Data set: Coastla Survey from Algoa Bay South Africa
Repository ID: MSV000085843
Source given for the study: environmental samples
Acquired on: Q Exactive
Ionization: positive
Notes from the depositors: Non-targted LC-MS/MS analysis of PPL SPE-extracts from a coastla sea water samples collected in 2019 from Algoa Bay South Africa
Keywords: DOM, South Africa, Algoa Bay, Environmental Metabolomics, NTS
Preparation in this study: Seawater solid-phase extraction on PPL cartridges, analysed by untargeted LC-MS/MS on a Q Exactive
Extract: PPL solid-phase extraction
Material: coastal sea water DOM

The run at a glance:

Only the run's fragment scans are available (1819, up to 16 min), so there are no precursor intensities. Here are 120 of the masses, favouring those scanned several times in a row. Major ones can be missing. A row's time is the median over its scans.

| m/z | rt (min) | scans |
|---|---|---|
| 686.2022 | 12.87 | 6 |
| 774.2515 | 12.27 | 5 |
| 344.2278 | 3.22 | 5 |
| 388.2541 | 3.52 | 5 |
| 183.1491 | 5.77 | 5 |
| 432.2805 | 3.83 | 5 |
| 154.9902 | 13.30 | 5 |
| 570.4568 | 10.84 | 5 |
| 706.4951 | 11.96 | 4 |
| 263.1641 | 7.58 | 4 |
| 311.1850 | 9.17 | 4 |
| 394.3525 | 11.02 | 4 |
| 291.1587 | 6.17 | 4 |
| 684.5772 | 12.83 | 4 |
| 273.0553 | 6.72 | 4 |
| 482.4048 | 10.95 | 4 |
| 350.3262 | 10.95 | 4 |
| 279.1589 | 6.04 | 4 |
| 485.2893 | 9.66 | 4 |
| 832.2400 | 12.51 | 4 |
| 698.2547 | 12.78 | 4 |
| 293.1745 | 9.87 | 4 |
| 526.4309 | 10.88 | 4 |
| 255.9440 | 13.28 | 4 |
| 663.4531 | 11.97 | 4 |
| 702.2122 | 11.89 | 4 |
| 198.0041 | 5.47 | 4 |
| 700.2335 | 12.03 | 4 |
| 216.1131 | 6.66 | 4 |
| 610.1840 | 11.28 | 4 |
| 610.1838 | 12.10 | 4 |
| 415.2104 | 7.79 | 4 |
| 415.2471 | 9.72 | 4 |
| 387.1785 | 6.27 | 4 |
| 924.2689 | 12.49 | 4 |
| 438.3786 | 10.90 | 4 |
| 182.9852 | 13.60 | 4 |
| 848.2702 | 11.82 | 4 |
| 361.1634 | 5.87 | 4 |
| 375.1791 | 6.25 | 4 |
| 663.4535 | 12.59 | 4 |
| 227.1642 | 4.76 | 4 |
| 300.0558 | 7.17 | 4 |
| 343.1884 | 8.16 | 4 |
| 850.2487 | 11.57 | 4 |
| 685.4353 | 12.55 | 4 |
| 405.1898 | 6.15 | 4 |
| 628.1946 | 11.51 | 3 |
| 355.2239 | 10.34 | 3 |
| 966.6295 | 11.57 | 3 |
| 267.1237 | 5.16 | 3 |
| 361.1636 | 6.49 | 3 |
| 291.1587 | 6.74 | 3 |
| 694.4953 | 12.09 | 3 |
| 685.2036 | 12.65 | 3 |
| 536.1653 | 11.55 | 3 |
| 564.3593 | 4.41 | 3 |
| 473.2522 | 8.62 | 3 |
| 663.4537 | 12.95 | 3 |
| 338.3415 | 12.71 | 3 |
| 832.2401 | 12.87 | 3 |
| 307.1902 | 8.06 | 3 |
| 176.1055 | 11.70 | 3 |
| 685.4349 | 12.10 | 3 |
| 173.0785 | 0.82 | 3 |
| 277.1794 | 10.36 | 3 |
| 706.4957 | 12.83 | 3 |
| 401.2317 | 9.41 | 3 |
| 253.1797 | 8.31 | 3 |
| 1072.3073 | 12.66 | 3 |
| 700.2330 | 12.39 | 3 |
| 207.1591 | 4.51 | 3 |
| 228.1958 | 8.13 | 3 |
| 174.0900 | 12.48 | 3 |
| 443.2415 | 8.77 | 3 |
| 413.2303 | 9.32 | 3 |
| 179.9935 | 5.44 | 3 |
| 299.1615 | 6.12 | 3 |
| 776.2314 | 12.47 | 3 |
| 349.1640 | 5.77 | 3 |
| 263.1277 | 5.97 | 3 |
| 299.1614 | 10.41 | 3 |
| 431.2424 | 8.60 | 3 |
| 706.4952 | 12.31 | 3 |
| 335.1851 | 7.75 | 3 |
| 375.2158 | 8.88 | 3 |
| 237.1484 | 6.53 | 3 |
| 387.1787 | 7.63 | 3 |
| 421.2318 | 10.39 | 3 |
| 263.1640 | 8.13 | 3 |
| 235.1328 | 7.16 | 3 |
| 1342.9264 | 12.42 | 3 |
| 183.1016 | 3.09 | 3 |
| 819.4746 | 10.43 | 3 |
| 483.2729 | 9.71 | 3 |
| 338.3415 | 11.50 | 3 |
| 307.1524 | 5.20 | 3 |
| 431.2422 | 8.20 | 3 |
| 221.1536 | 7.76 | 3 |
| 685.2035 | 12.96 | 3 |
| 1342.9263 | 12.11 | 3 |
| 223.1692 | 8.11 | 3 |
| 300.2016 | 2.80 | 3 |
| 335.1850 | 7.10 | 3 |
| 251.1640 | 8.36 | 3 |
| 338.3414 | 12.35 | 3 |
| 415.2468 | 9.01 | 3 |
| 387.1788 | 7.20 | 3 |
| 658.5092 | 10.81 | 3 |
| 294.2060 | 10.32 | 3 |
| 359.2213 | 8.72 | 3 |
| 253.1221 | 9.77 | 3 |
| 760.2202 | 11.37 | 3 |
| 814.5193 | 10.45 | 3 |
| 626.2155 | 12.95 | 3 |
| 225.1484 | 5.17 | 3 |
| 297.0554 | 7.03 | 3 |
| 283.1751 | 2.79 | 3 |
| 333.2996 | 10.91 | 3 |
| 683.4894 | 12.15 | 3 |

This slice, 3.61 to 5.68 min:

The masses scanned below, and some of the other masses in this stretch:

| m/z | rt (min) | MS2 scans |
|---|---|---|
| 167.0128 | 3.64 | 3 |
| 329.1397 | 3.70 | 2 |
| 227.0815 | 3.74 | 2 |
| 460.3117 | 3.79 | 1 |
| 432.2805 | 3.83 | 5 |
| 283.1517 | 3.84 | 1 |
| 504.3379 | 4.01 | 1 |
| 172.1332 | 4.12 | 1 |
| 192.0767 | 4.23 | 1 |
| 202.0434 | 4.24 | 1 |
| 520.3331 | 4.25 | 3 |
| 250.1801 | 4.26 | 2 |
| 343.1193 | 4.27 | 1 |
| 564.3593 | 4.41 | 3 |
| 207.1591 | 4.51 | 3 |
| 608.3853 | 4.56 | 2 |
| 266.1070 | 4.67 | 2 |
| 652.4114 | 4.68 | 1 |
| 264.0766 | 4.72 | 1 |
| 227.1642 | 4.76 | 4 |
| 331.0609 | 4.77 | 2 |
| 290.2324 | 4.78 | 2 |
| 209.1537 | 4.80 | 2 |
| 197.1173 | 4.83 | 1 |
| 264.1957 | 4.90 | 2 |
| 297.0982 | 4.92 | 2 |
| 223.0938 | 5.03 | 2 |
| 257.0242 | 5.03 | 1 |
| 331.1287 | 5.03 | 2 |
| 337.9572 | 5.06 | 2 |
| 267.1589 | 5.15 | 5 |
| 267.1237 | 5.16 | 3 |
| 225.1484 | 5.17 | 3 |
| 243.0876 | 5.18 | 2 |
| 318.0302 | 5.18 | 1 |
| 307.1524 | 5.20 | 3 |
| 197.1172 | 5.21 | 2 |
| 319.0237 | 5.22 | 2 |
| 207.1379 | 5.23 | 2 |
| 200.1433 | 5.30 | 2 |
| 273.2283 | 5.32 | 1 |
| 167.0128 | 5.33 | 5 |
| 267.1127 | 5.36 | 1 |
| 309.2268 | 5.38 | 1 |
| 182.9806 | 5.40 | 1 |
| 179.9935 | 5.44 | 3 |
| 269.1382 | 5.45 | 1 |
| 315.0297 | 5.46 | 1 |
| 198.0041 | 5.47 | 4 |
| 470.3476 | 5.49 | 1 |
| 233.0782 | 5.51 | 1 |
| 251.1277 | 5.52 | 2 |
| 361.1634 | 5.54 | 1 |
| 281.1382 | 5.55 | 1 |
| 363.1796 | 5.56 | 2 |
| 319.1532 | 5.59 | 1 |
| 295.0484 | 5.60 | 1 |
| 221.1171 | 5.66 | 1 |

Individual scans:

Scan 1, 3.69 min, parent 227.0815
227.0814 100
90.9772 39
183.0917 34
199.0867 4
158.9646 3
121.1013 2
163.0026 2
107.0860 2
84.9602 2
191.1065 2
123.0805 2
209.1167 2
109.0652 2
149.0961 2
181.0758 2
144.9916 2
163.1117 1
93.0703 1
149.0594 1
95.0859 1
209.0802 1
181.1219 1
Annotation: Mass differences fit CO2 to 183.0917. Fragments with one fitting formula: 107.0860 C8H11+.

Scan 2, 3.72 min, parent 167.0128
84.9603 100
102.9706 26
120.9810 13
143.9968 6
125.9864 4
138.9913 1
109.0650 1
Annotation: Reads as inorganic or metal-containing ion. Estimated probability 0.80.

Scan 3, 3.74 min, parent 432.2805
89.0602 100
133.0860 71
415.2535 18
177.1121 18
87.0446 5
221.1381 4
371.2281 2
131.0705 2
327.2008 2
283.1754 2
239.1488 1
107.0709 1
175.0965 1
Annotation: Likely Nonaethylene glycol, OCCOCCOCCOCCOCCOCCOCCOCCOCCO (C18H38O10, [M+NH4]+). Estimated probability 0.88. Likely class: Organooxygen compounds.
Possible structures for C18H38O10 [M+NH4]+ (probability):
  Nonaethylene glycol, OCCOCCOCCOCCOCCOCCOCCOCCOCCO 0.88
  not listed 0.12
Peaks:
  415.2535 = C18H39O10+ loss of NH3
  177.1121 = C8H17O4+ from *CCOCCOCCOCCO
  89.0602 = C4H9O2+ from *CCOCCO
  87.0446 = C4H7O2+

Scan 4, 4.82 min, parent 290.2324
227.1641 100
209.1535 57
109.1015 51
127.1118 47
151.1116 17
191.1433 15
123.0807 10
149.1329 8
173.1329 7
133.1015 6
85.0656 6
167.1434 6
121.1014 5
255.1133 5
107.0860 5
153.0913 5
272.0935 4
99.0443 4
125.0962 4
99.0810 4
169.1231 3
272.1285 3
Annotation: Ion formula probably C15H32NO4+. Estimated probability 0.85.
Peaks:
  227.1641 = C13H23O3+
  209.1535 = C13H21O2+
  191.1433 = C13H19O+
  173.1329 = C13H17+
  153.0913 = C9H13O2+
  151.1116 = C10H15O+
  149.1329 = C11H17+
  127.1118 = C8H15O+
  123.0807 = C8H11O+
  109.1015 = C8H13+
  107.0860 = C8H11+
  99.0443 = C5H7O2+
  85.0656 = C5H9O+

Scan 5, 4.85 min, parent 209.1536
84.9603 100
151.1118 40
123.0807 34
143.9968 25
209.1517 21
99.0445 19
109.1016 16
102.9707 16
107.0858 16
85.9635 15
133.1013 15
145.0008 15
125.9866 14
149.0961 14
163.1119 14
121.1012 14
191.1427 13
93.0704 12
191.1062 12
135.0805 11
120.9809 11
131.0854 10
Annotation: Ion C13H21O2+, likely [M+H]+ of C13H20O2; structure open. This scan alone may not settle the call. Estimated probability 0.75.
Possible structures for C13H20O2 [M+H]+ (probability):
  CC(=O)C=CC12OC1(C)CCCC2(C)C 0.20
  hydroxy-beta-ionone, CC(=O)C=CC1=C(C)CC(O)CC1(C)C 0.08
  not listed 0.72
Peaks:
  209.1517 = C13H21O2+ precursor
  191.1427 = C13H19O+ loss of H2O
  163.1119 = C11H15O+ loss of C2H6O
  151.1118 = C10H15O+ loss of C3H6O
  149.0961 = C10H13O+ loss of C3H8O
  131.0854 = C10H11+
  123.0807 = C8H11O+ loss of C5H10O
  109.1016 = C8H13+
  107.0858 = C8H11+
  99.0445 = C5H7O2+
  93.0704 = C7H9+

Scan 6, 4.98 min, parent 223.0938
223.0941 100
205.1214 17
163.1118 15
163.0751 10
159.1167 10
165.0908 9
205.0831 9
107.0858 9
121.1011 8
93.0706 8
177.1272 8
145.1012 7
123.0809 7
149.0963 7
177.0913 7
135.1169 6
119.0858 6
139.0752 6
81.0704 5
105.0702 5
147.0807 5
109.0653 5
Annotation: Ion C10H16NaO4+, likely [M+Na]+ of C10H16O4; structure open. Estimated probability 0.74.
Peaks:
  223.0941 = C10H16NaO4+ precursor
  205.0831 = C10H14NaO3+ loss of H2O
  165.0908 = C10H13O2+
  163.0751 = C10H11O2+
  149.0963 = C10H13O+
  147.0807 = C10H11O+
  139.0752 = C8H11O2+ loss of C2H5NaO2
  123.0809 = C8H11O+
  119.0858 = C9H11+
  109.0653 = C7H9O+
  107.0858 = C8H11+
  105.0702 = C8H9+
  93.0706 = C7H9+
  81.0704 = C6H9+

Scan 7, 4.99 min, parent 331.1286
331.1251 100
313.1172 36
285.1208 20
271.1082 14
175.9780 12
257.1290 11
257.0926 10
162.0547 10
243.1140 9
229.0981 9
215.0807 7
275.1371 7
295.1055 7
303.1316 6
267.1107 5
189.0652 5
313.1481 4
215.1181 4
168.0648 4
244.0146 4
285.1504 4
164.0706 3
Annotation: Mass differences fit C2H4O2 to 271.1082, C2H2O3 to 257.1290.

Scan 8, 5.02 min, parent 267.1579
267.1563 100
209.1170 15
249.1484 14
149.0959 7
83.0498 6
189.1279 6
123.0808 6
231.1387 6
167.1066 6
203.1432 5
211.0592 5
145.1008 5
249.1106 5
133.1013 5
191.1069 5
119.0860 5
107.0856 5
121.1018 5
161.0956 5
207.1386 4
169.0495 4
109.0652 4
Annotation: Mass differences fit H2O to 249.1484, C2H4O2 to 207.1386, CH2O2 + H2O to 203.1432. Fragments with one fitting formula: 123.0808 C8H11O+, 119.0860 C9H11+, 109.0652 C7H9O+, 107.0856 C8H11+, 83.0498 C5H7O+.

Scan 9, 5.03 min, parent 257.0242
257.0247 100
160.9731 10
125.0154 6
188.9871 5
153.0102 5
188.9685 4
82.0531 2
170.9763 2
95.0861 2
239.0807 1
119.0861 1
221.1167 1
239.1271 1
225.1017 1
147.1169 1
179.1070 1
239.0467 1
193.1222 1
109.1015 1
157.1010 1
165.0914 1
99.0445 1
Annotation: Fragments with one fitting formula: 99.0445 C5H7O2+.

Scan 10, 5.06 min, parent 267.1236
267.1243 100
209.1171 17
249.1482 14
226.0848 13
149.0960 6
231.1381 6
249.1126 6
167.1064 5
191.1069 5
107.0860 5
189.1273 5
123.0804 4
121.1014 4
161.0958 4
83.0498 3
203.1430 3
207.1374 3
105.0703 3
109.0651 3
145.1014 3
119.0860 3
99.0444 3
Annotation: Ion formula probably C14H19O5+. Estimated probability 0.79.
Peaks:
  267.1243 = C14H19O5+ precursor
  249.1126 = C14H17O4+ loss of H2O
  226.0848 = C11H14O5+•
  209.1171 = C12H17O3+ loss of C2H2O2
  191.1069 = C12H15O2+ loss of C2H4O3
  189.1273 = C13H17O+ loss of CH2O4
  167.1064 = C10H15O2+
  161.0958 = C11H13O+
  149.0960 = C10H13O+
  123.0804 = C8H11O+
  119.0860 = C9H11+
  109.0651 = C7H9O+
  107.0860 = C8H11+
  105.0703 = C8H9+
  99.0444 = C5H7O2+
  83.0498 = C5H7O+

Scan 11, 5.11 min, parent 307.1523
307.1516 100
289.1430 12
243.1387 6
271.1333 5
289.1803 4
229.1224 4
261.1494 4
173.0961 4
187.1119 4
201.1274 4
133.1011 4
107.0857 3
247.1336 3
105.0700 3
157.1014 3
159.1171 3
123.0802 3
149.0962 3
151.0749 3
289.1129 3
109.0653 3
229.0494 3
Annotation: Mass differences fit H2O to 289.1430. Fragments with one fitting formula: 173.0961 C12H13O+, 157.1014 C12H13+, 149.0962 C10H13O+, 109.0653 C7H9O+, 107.0857 C8H11+, 105.0700 C8H9+.

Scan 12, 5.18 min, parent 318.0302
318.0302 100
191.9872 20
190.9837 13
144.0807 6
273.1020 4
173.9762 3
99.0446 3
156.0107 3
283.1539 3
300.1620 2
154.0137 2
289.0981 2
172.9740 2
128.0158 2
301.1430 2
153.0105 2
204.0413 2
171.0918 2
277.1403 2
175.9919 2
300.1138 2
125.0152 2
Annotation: Fragments with one fitting formula: 99.0446 C5H7O2+.

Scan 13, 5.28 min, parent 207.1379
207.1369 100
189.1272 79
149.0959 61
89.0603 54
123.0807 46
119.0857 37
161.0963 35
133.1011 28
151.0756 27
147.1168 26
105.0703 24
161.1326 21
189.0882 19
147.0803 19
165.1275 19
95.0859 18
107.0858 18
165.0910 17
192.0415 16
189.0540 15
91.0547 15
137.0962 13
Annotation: Mass differences fit H2O to 189.1272, C2H6O to 161.0963, C4H8 to 151.0756, C2H4O2 to 147.1168. Fragments with one fitting formula: 165.1275 C11H17O+, 161.1326 C12H17+, 149.0959 C10H13O+, 147.1168 C11H15+, 147.0803 C10H11O+, 137.0962 C9H13O+, 123.0807 C8H11O+, 119.0857 C9H11+, 107.0858 C8H11+, 105.0703 C8H9+, 95.0859 C7H11+, 91.0547 C7H7+, 89.0603 C4H9O2+.

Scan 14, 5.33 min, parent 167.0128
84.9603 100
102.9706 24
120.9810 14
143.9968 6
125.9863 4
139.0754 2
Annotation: Reads as inorganic or metal-containing ion. Estimated probability 0.80.

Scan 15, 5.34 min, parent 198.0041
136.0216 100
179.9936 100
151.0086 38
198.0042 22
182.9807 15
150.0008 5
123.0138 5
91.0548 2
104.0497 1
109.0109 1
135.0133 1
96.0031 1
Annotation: Ion C8H8NOS2+, likely [M+H]+ of C8H7NOS2; structure open. Estimated probability 0.89. Likely class: Benzothiazoles.
Possible structures for C8H7NOS2 [M+H]+ (probability):
  2-methylsulfinyl-1,3-benzothiazole, CS(=O)c1nc2ccccc2s1 (in silico) 0.21
  not listed 0.79
Peaks:
  198.0042 = C8H8NOS2+ precursor
  182.9807 = C7H5NOS2+•
  179.9936 = C8H6NS2+ loss of H2O
  151.0086 = C7H5NOS+•
  150.0008 = C7H4NOS+ loss of CH4S
  136.0216 = C7H6NS+ loss of CH2OS

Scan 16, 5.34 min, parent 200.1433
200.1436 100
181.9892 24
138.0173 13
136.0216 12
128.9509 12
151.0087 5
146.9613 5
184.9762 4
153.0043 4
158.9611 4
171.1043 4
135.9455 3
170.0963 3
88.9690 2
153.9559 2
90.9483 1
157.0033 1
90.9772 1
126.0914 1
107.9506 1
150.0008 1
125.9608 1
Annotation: Ion formula probably C14H18N+.

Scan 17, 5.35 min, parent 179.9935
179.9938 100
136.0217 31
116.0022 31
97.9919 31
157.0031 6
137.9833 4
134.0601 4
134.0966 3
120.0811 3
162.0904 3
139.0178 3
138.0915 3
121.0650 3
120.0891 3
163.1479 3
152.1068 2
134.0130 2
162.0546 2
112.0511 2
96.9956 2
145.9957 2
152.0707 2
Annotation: Ion formula C8H6NS2+; adduct and structure open. Another ion of the same compound would help confirm this.

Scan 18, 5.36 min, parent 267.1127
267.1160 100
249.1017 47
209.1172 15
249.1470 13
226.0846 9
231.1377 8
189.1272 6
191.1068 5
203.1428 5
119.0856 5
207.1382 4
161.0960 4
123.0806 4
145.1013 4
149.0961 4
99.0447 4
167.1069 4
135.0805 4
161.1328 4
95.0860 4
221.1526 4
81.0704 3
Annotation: Mass differences fit H2O to 249.1017, HCl to 231.1377. Fragments with one fitting formula: 161.0960 C11H13O+, 149.0961 C10H13O+, 123.0806 C8H11O+, 119.0856 C9H11+, 99.0447 C5H7O2+, 95.0860 C7H11+, 81.0704 C6H9+.

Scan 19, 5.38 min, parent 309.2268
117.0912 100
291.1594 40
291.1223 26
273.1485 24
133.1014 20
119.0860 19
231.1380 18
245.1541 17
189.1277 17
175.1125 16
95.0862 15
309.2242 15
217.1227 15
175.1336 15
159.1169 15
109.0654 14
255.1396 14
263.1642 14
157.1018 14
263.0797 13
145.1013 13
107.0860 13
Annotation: Ion formula C15H33O6+; adduct and structure open. This scan alone may not settle the call.

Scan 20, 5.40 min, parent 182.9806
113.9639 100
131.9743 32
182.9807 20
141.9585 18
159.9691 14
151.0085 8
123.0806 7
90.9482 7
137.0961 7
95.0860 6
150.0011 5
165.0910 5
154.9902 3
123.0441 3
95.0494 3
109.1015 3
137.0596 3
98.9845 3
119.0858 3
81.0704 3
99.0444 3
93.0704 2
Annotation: Reads as inorganic or metal-containing ion. Estimated probability 0.80.

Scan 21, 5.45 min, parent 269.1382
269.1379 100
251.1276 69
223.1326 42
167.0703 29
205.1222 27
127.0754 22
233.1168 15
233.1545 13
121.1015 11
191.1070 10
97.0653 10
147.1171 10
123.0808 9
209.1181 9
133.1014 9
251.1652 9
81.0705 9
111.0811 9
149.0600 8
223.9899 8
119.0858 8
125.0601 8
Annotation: Ion C14H21O5+, likely [M+H]+ of C14H20O5; structure open. Estimated probability 0.85.
Peaks:
  269.1379 = C14H21O5+ precursor
  251.1276 = C14H19O4+ loss of H2O
  233.1168 = C14H17O3+ loss of 2 H2O
  223.1326 = C13H19O3+ loss of CH2O2
  209.1181 = C12H17O3+ loss of C2H4O2
  205.1222 = C13H17O2+ loss of CH2O2 + H2O
  191.1070 = C12H15O2+ loss of C2H6O3
  167.0703 = C9H11O3+
  149.0600 = C9H9O2+
  147.1171 = C11H15+
  127.0754 = C7H11O2+
  125.0601 = C7H9O2+
  123.0808 = C8H11O+
  119.0858 = C9H11+
  111.0811 = C7H11O+
  97.0653 = C6H9O+
  81.0705 = C6H9+

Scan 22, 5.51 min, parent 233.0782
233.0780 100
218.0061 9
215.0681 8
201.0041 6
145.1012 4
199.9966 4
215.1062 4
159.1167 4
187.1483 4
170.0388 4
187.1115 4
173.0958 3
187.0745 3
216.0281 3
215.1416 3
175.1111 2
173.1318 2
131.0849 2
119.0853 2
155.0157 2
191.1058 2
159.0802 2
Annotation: Ion formula probably C11H14NaO4+.

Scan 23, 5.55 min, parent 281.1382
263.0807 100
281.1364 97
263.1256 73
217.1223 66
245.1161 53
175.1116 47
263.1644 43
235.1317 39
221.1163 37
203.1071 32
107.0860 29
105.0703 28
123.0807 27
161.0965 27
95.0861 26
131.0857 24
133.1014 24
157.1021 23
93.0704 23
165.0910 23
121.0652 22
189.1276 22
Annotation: Ion C15H21O5+, likely [M+H]+ of C15H20O5; structure open. Estimated probability 0.91.
Peaks:
  281.1364 = C15H21O5+ precursor
  217.1223 = C14H17O2+ loss of CH2O2 + H2O
  203.1071 = C13H15O2+ loss of C2H6O3
  189.1276 = C13H17O+ loss of C2H4O4
  175.1116 = C12H15O+
  165.0910 = C10H13O2+
  161.0965 = C11H13O+
  157.1021 = C12H13+
  131.0857 = C10H11+
  123.0807 = C8H11O+
  121.0652 = C8H9O+
  107.0860 = C8H11+
  105.0703 = C8H9+
  95.0861 = C7H11+
  93.0704 = C7H9+

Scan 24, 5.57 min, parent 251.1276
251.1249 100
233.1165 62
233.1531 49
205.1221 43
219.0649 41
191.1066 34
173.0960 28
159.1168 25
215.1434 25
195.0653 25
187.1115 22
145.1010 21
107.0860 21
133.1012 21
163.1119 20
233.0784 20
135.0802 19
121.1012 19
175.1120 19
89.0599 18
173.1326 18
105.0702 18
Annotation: Appears at about the same time as scan 21, and together they fit one molecule, C14H20O5, as [M+H]+ there and [M+H-H2O]+ here. From this scan alone: Mass differences fit CH2O2 to 205.1221, C4H8 to 195.0653, C2H4O2 to 191.1066, CH2O2 + H2O to 187.1115. Fragments with one fitting formula: 173.1326 C13H17+, 173.0960 C12H13O+, 163.1119 C11H15O+, 107.0860 C8H11+, 105.0702 C8H9+, 89.0599 C4H9O2+.

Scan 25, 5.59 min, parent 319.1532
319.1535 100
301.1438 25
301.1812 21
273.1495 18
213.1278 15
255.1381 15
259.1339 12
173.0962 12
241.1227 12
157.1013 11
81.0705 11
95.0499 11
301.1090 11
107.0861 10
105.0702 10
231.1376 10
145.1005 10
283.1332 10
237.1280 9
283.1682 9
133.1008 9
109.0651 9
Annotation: Ion formula probably C18H23O5+. Estimated probability 0.84.
Peaks:
  319.1535 = C18H23O5+ precursor
  301.1438 = C18H21O4+ loss of H2O
  283.1332 = C18H19O3+ loss of 2 H2O
  273.1495 = C17H21O3+ loss of CH2O2
  259.1339 = C16H19O3+ loss of C2H4O2
  255.1381 = C17H19O2+ loss of CH2O2 + H2O
  241.1227 = C16H17O2+ loss of C2H6O3
  237.1280 = C17H17O+
  231.1376 = C15H19O2+ loss of C3H4O3
  213.1278 = C15H17O+
  173.0962 = C12H13O+
  157.1013 = C12H13+
  109.0651 = C7H9O+
  107.0861 = C8H11+
  105.0702 = C8H9+
  95.0499 = C6H7O+
  81.0705 = C6H9+

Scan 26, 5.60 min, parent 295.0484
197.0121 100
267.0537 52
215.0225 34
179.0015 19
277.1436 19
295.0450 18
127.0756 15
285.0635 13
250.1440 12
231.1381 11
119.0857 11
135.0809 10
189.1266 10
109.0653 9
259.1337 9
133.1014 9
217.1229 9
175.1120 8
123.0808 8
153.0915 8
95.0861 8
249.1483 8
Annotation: Reads as metal adduct ion. This scan alone may not settle the call. Estimated probability 0.82.

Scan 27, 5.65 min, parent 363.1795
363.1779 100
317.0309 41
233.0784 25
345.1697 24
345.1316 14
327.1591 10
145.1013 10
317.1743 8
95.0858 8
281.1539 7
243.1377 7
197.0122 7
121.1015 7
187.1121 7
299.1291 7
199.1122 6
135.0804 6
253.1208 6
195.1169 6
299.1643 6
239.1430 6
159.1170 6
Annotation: Mass differences fit H2O to 345.1697, 2 H2O to 327.1591, CH2O2 to 317.1743, CH2O2 + H2O to 299.1643. Fragments with one fitting formula: 95.0858 C7H11+.

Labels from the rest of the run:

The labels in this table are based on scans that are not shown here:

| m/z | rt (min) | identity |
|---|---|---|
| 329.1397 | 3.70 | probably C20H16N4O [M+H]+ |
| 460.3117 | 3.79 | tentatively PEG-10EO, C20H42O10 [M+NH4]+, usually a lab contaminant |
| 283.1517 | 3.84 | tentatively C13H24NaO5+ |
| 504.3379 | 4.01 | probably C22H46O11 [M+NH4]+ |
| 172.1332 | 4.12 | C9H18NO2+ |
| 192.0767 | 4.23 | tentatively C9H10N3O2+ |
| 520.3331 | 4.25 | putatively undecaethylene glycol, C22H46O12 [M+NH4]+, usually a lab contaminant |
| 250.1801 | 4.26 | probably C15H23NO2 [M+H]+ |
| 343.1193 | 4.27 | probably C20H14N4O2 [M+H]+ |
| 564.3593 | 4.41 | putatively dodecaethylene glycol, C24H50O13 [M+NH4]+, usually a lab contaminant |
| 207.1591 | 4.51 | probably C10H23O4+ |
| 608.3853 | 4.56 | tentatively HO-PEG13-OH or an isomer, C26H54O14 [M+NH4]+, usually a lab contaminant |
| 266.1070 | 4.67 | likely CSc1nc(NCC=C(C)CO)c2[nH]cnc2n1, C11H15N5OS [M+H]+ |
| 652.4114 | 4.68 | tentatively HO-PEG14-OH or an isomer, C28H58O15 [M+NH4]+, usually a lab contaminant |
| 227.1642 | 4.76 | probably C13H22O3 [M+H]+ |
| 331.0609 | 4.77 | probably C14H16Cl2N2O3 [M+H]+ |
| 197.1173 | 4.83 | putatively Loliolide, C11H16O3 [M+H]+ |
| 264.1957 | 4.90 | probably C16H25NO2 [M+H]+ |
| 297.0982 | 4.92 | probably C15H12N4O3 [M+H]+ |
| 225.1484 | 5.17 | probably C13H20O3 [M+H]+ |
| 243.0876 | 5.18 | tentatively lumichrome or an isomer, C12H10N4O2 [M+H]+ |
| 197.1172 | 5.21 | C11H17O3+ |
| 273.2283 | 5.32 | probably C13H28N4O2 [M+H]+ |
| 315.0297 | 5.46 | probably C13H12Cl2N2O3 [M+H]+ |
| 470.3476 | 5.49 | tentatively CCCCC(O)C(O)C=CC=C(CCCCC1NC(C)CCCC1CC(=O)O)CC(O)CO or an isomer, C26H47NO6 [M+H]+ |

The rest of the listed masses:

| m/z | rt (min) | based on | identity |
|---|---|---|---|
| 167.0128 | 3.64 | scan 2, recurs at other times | probably an inorganic or metal-containing ion (perhaps background, or a peak's tail) |
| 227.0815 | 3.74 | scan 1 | no label |
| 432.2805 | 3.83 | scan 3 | likely Nonaethylene glycol, C18H38O10 [M+NH4]+, usually a lab contaminant |
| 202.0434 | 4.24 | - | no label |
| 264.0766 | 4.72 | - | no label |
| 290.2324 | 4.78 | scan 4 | tentatively C15H32NO4+ |
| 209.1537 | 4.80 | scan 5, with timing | probably [M+H-H2O]+ of the molecule that gives 227.1642 (C13H22O3) |
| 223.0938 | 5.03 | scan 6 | probably C10H16O4 [M+Na]+ |
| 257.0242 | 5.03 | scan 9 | no label |
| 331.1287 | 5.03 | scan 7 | no label |
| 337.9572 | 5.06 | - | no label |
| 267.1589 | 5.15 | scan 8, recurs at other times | no label (perhaps background, or a peak's tail) |
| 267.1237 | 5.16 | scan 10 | tentatively C14H19O5+ |
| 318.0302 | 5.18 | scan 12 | no label |
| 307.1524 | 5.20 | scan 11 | no label |
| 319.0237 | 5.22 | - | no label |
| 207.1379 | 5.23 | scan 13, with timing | probably [M+H-H2O]+ of the molecule that gives 225.1484 (C13H20O3) |
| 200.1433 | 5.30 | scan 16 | tentatively C14H18N+ |
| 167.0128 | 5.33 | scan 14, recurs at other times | probably an inorganic or metal-containing ion (perhaps background, or a peak's tail) |
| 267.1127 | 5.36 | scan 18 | no label |
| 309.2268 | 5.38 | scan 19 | probably C15H33O6+ |
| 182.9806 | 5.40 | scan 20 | probably an inorganic or metal-containing ion |
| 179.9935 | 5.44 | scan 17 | probably C8H6NS2+ |
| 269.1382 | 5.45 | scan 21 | probably C14H20O5 [M+H]+ |
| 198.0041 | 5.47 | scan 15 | probably C8H7NOS2 [M+H]+ |
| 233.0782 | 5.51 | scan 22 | tentatively C11H14NaO4+ |
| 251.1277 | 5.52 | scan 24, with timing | probably [M+H-H2O]+ of the molecule that gives 269.1382 (C14H20O5) |
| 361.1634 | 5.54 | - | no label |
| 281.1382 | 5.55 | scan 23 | probably C15H20O5 [M+H]+ |
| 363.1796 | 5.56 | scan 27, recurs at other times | no label (perhaps background, or a peak's tail) |
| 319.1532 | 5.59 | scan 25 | tentatively C18H23O5+ |
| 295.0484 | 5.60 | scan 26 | probably a metal adduct ion |
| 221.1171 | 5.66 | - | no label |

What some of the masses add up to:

- At 4.76 min, 2 masses probably come from one molecule, C13H22O3: 227.1642 [M+H]+ and 209.1537 [M+H-H2O]+.
- At 5.17 min, 2 masses probably come from one molecule, C13H20O3: 225.1484 [M+H]+ and 207.1379 [M+H-H2O]+.
- At 5.45 min, 2 masses probably come from one molecule, C14H20O5: 269.1382 [M+H]+ and 251.1277 [M+H-H2O]+.